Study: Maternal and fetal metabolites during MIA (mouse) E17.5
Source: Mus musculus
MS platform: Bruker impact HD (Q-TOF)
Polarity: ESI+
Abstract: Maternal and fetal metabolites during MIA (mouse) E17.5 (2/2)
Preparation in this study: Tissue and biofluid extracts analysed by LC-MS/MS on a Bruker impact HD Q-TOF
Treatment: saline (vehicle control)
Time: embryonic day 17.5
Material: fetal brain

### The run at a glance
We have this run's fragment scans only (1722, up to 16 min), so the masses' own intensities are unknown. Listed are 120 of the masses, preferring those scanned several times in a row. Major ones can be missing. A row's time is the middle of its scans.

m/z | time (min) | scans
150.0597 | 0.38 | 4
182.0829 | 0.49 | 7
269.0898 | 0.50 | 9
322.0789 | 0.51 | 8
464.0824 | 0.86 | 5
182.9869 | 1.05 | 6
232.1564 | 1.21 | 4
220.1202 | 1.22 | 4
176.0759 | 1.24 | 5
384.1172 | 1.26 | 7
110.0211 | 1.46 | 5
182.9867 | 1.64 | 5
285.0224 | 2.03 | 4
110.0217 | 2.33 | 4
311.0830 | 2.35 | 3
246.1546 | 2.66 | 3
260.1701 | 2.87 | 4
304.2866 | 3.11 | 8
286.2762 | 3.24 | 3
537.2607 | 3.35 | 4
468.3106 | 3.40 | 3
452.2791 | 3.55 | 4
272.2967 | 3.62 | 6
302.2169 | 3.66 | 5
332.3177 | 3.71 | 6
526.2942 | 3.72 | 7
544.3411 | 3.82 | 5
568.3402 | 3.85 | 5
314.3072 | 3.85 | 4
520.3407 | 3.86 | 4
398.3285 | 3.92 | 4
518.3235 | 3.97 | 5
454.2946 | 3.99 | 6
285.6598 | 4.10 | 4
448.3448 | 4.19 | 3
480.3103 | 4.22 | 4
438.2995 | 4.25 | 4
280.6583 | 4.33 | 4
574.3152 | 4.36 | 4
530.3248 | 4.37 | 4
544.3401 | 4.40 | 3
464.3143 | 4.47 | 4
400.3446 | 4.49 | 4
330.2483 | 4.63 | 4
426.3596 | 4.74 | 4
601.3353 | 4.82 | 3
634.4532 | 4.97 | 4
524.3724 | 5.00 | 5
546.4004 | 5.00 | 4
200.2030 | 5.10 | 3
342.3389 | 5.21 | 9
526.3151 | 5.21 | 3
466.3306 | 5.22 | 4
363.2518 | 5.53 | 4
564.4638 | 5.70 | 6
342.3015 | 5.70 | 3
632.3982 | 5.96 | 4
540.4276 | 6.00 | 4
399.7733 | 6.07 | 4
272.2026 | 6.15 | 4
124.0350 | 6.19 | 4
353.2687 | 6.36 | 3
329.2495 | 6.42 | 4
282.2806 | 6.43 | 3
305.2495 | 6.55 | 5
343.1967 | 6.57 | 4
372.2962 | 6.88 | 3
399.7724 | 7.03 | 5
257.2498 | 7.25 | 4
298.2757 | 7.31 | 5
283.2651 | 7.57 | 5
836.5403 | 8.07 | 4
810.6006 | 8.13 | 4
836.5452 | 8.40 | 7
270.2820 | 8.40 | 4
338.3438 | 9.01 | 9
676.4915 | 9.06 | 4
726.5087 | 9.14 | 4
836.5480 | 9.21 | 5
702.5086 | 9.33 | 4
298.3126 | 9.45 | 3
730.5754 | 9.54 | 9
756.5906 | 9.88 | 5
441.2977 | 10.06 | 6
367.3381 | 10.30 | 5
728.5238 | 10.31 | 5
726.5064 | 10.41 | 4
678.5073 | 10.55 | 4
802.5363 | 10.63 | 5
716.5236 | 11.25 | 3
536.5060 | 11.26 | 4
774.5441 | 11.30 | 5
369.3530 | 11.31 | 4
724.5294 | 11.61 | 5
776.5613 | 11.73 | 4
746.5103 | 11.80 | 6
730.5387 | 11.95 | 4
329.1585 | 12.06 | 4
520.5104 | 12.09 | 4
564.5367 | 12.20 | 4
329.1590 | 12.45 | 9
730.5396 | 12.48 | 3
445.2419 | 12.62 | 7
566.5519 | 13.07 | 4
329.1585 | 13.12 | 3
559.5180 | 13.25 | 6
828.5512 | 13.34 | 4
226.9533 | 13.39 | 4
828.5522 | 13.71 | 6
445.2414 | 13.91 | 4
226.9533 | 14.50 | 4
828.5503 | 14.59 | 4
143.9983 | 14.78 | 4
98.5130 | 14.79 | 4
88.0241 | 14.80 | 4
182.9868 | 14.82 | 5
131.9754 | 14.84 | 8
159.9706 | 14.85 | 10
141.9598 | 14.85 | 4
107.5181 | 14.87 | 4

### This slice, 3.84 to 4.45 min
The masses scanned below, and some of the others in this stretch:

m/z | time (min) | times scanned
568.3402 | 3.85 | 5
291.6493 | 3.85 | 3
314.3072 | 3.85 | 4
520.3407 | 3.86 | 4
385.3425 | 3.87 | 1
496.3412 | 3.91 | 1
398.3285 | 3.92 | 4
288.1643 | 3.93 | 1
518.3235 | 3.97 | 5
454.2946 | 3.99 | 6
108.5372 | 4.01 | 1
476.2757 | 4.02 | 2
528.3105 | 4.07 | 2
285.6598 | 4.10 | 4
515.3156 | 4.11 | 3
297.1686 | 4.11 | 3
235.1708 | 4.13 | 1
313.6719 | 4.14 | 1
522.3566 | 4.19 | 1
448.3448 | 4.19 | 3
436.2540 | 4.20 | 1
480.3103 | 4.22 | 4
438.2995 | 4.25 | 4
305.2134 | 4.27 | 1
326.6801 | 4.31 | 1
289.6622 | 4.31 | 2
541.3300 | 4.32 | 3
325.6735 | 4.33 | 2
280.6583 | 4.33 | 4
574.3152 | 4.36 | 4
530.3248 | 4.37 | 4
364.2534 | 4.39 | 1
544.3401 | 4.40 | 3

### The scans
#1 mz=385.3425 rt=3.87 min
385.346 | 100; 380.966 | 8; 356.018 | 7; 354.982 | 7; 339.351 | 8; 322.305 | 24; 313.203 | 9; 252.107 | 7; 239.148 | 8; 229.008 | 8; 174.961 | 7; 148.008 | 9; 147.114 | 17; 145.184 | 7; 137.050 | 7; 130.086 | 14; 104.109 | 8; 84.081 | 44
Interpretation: [M+H]+ of C22H44N2O3; a weak lead is Lys-C16:0, CCCCCCCCCCCCCCCC(=O)NC(CCCCN)C(=O)O or something close to it.

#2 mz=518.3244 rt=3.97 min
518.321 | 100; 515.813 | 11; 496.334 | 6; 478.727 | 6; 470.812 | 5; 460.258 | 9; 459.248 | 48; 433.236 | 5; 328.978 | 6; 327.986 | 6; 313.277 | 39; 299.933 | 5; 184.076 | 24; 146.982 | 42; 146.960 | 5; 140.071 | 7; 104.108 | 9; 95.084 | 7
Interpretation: Tentatively the lipid LPC 16:0 (C24H50NO7P, [M+Na]+).
Annotated peaks:
518.321 = C24H50NNaO7P+ (precursor)
459.248 = C21H41NaO7P+ (loss of C3H9N)
433.236 = C19H39NaO7P+ (loss of C5H11N)
313.277 = C19H37O3+
146.982 = C2H5NaO4P+
104.108 = C5H14NO+

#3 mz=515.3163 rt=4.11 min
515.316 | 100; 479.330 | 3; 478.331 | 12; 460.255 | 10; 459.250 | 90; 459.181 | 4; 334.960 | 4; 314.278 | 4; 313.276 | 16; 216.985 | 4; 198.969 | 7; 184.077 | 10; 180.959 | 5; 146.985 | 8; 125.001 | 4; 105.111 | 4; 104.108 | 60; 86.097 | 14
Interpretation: Small ions: 104.108 C5H14NO+, 86.097 C5H12N+. Commonly read as 104.108 (choline), 86.097 (leucine or isoleucine immonium), though other structures fit.

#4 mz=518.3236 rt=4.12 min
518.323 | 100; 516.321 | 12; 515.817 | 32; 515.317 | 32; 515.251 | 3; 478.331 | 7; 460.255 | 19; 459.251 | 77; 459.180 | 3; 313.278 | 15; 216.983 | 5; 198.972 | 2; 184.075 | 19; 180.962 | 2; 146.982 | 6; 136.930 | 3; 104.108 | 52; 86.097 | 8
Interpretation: Probably LPC 16:0, C24H50NO7P, as [M+Na]+.
Annotated peaks:
459.251 = C21H41NaO7P+ (loss of C3H9N)
313.278 = C19H37O3+
146.982 = C2H5NaO4P+
104.108 = C5H14NO+
86.097 = C5H12N+

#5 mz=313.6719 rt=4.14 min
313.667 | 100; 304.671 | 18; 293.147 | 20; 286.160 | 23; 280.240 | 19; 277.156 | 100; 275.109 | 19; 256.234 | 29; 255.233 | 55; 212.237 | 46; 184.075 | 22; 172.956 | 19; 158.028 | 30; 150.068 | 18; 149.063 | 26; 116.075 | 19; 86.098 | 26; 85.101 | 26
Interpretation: Small ions: 86.098 C5H12N+, 85.101 C6H13+.

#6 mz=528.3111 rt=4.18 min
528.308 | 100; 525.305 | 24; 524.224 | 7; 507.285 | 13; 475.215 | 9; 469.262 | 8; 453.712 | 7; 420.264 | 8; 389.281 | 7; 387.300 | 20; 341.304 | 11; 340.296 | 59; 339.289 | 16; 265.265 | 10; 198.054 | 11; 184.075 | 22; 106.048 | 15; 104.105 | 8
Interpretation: Best ion formula, uncertain: C27H47NO7P+. This scan alone may not settle the call.

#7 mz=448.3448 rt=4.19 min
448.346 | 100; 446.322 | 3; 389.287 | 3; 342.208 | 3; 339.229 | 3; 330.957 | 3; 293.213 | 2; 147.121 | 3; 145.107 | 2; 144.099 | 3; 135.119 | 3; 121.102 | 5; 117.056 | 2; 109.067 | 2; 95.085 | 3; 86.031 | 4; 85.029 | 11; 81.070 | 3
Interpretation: Best ion formula, uncertain: C27H46NO4+.

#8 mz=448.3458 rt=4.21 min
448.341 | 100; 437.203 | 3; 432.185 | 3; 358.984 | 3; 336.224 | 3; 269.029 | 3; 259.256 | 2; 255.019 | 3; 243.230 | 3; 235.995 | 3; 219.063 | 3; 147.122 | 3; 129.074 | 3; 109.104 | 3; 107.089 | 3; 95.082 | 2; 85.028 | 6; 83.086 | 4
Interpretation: Small ions: 83.086 C6H11+.

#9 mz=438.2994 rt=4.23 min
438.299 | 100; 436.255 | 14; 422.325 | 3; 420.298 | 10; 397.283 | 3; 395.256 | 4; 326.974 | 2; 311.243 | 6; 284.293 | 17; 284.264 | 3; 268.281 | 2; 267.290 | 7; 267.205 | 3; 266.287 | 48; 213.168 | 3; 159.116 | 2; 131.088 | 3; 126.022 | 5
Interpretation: Tentatively the lipid LPE O-16:1 (C21H44NO6P, [M+H]+).
Annotated peaks:
438.299 = C21H45NO6P+ (precursor)
395.256 = C19H40O6P+ (loss of C2H5N)
284.264 = C17H34NO2+
266.287 = C18H36N+
131.088 = C10H11+

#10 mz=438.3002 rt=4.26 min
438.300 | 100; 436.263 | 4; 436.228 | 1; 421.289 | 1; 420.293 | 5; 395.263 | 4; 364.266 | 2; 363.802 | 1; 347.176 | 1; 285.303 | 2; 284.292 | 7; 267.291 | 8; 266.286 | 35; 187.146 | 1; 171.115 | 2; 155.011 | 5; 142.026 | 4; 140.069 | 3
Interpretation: Tentatively the lipid LPE O-16:1 (C21H44NO6P, [M+H]+). This scan alone may not settle the call.
Annotated peaks:
438.300 = C21H45NO6P+ (precursor)
420.293 = C21H43NO5P+ (loss of H2O)
395.263 = C19H40O6P+ (loss of C2H5N)
364.266 = C18H39NO4P+ (loss of C3H6O2)
266.286 = C18H36N+
155.011 = C3H8O5P+

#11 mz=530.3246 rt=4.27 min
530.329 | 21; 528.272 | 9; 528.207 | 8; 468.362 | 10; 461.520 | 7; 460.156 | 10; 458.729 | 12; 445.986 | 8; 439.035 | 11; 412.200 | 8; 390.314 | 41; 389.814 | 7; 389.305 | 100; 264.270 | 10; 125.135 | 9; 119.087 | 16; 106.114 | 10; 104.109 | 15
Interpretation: Best ion formula, uncertain: C27H49NO7P+. Likely class: Glycerophospholipids.
Annotated peaks:
530.329 = C27H49NO7P+ (precursor)
390.314 = C21H45NO3P+
389.305 = C25H41O3+
264.270 = C18H34N+
125.135 = C9H17+
119.087 = C9H11+
104.109 = C5H14NO+

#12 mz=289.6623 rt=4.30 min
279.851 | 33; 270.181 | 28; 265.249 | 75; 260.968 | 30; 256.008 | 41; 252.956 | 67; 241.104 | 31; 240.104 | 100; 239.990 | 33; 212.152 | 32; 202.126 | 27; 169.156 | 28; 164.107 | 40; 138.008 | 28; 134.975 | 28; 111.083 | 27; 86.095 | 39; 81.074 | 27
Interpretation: Unassigned.

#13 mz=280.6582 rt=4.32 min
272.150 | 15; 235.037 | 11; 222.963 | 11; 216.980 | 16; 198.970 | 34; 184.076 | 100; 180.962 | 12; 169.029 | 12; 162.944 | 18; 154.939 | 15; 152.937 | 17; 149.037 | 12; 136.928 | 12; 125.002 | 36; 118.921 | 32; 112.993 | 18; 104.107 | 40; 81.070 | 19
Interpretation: Unknown.

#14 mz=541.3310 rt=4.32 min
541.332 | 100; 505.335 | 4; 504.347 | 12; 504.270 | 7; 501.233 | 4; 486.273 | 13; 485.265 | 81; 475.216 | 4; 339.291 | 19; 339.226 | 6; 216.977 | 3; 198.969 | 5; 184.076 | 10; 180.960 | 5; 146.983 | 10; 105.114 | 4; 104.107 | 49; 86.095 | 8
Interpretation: Small ions: 105.114 C3H13N4+, 104.107 C5H14NO+. Commonly read as 104.107 (choline), though other structures fit.

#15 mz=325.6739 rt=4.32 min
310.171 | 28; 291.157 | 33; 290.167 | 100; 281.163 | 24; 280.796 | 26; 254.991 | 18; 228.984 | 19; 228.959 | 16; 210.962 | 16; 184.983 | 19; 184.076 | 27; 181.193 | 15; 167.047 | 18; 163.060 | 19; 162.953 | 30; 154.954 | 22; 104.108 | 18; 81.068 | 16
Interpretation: Small ions: 104.108 C5H14NO+. Commonly read as 104.108 (choline), though other structures fit.

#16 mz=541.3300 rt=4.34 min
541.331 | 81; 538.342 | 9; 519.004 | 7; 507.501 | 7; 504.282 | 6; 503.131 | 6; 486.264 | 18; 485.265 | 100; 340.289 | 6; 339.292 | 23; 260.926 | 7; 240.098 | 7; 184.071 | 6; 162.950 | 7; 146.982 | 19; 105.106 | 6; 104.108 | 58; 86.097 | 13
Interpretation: Small ions: 104.108 C5H14NO+, 86.097 C5H12N+. Commonly read as 104.108 (choline), though other structures fit.

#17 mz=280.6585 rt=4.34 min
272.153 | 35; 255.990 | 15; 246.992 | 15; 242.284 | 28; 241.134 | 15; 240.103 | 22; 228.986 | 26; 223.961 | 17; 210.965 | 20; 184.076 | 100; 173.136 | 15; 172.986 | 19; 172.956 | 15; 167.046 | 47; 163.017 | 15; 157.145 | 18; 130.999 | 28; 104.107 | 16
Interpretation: No annotation.

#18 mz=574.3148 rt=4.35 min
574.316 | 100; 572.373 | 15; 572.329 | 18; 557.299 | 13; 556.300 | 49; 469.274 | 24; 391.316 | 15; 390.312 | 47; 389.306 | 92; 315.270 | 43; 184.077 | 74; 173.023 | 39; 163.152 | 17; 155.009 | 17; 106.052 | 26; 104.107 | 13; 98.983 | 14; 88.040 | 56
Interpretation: Probably LPS 22:4, C28H48NO9P, as [M+H]+.
Annotated peaks:
574.316 = C28H49NO9P+ (precursor)
469.274 = C25H42O6P+
389.306 = C25H41O3+
315.270 = C22H35O+
184.077 = C12H10NO+
106.052 = C3H8NO3+
104.107 = C5H14NO+
88.040 = C3H6NO2+

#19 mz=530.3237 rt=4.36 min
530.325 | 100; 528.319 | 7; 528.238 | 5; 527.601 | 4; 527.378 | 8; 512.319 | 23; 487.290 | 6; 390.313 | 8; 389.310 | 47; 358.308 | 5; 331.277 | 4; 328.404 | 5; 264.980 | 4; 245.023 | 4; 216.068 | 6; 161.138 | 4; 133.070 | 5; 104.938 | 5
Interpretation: Tentatively the lipid LPE 22:4 (C27H48NO7P, [M+H]+).
Annotated peaks:
512.319 = C27H47NO6P+ (loss of H2O)
487.290 = C25H44O7P+ (loss of C2H5N)
389.310 = C25H41O3+
245.023 = C9H10O6P+
216.068 = C12H10NO3+

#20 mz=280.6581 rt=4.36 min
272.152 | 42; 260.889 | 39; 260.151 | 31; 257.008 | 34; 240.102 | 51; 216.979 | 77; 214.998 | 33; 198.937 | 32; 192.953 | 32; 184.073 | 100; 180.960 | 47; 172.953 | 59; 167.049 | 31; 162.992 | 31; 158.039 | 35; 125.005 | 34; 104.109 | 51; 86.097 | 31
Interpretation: Not annotated.

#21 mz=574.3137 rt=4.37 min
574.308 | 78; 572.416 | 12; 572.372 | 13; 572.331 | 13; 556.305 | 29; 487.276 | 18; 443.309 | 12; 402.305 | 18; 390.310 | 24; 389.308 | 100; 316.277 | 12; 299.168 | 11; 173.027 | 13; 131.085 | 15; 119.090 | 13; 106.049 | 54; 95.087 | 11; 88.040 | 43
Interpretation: Precursor loses H2O to 556.305. Small ions: 95.087 C7H11+, 88.040 C3H6NO2+.

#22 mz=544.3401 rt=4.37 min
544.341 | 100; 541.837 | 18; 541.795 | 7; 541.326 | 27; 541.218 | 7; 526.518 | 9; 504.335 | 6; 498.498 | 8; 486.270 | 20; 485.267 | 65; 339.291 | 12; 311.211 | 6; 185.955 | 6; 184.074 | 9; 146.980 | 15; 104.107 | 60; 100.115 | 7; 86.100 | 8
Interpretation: Probably LPC 18:1, C26H52NO7P, as [M+Na]+.
Annotated peaks:
544.341 = C26H52NNaO7P+ (precursor)
485.267 = C23H43NaO7P+ (loss of C3H9N)
104.107 = C5H14NO+

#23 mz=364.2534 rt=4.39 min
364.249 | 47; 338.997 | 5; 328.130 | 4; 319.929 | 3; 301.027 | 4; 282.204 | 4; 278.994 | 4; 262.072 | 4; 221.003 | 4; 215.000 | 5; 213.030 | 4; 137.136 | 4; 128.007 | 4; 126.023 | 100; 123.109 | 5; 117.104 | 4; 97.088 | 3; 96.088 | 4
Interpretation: [M+H]+ of C18H37NO4S; probably Tau-C16:0, CCCCCCCCCCCCCCCC(=O)NCCS(=O)(=O)O or a near isomer. Likely class: Fatty Acyls.
Annotated peaks:
126.023 = C2H8NO3S+
Chance of each structure for C18H37NO4S [M+H]+:
Tau-C16:0, CCCCCCCCCCCCCCCC(=O)NCCS(=O)(=O)O: 0.32
not listed: 0.68

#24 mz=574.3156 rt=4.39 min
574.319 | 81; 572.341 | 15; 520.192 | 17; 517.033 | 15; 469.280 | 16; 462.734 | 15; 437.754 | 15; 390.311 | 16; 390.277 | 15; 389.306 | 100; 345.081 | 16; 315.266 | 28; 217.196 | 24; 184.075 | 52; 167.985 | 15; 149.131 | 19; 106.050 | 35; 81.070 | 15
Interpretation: Best ion formula, uncertain: C28H49NO9P+.
Annotated peaks:
574.319 = C28H49NO9P+ (precursor)
390.277 = C20H41NO4P+
389.306 = C25H41O3+
217.196 = C16H25+
184.075 = C5H15NO4P+
106.050 = C3H8NO3+
81.070 = C6H9+

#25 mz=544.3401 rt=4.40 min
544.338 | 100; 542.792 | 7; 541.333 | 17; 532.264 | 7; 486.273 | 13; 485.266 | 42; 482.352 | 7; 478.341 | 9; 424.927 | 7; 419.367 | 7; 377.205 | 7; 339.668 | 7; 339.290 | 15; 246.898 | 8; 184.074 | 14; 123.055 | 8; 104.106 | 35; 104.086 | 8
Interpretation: Best ion formula, uncertain: C26H52NNaO7P+. This scan alone may not settle the call.

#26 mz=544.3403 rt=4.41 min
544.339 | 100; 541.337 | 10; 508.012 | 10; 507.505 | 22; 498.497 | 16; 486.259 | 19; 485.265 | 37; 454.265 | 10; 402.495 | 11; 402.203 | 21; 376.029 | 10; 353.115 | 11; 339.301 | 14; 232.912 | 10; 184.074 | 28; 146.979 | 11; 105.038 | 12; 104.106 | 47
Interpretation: Tentatively the lipid LPC 20:4 (C28H50NO7P, [M+H]+).

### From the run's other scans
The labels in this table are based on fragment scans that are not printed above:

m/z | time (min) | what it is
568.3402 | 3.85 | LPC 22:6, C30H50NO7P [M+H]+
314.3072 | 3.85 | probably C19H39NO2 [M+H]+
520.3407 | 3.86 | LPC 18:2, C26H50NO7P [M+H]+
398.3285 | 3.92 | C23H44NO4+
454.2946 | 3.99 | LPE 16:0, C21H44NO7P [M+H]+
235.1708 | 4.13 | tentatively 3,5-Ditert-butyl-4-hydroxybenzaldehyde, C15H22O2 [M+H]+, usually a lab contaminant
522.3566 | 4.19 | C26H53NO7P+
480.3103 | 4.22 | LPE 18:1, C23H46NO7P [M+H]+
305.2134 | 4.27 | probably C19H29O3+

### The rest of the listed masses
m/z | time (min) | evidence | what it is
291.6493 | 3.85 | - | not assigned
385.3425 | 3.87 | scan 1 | tentatively Lys-C16:0 or an isomer, C22H44N2O3 [M+H]+
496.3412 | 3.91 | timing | probably [M+H]+ of the molecule that gives 518.3235 (likely LPC 16:0)
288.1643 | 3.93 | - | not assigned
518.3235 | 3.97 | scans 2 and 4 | likely LPC 16:0, C24H50NO7P [M+Na]+
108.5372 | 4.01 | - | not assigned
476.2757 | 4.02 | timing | probably [M+Na]+ of the molecule that gives 454.2946 (LPE 16:0)
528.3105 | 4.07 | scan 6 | tentatively C27H47NO7P+
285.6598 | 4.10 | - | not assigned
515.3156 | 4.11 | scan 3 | not assigned
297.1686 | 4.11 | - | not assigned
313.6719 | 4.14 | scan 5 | not assigned
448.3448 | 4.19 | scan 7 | tentatively C27H46NO4+
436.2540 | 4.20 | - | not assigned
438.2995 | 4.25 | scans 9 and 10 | tentatively LPE O-16:1, C21H44NO6P [M+H]+
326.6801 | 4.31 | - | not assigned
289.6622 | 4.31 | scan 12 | not assigned
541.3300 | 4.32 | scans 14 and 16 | not assigned
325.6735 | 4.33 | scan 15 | not assigned
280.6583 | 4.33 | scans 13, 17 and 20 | not assigned
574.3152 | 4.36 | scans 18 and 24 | likely LPS 22:4, C28H48NO9P [M+H]+
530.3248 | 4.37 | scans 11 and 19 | tentatively LPE 22:4, C27H48NO7P [M+H]+
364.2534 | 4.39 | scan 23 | likely Tau-C16:0 or an isomer, C18H37NO4S [M+H]+
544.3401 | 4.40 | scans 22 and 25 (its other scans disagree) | likely LPC 18:1, C26H52NO7P [M+Na]+

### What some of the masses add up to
- At 3.97 min, 2 masses probably come from one molecule, likely LPC 16:0 (C24H50NO7P): 518.3235 [M+Na]+ and 496.3412 [M+H]+.
- At 3.99 min, 2 masses probably come from one molecule, LPE 16:0 (C21H44NO7P): 454.2946 [M+H]+ and 476.2757 [M+Na]+.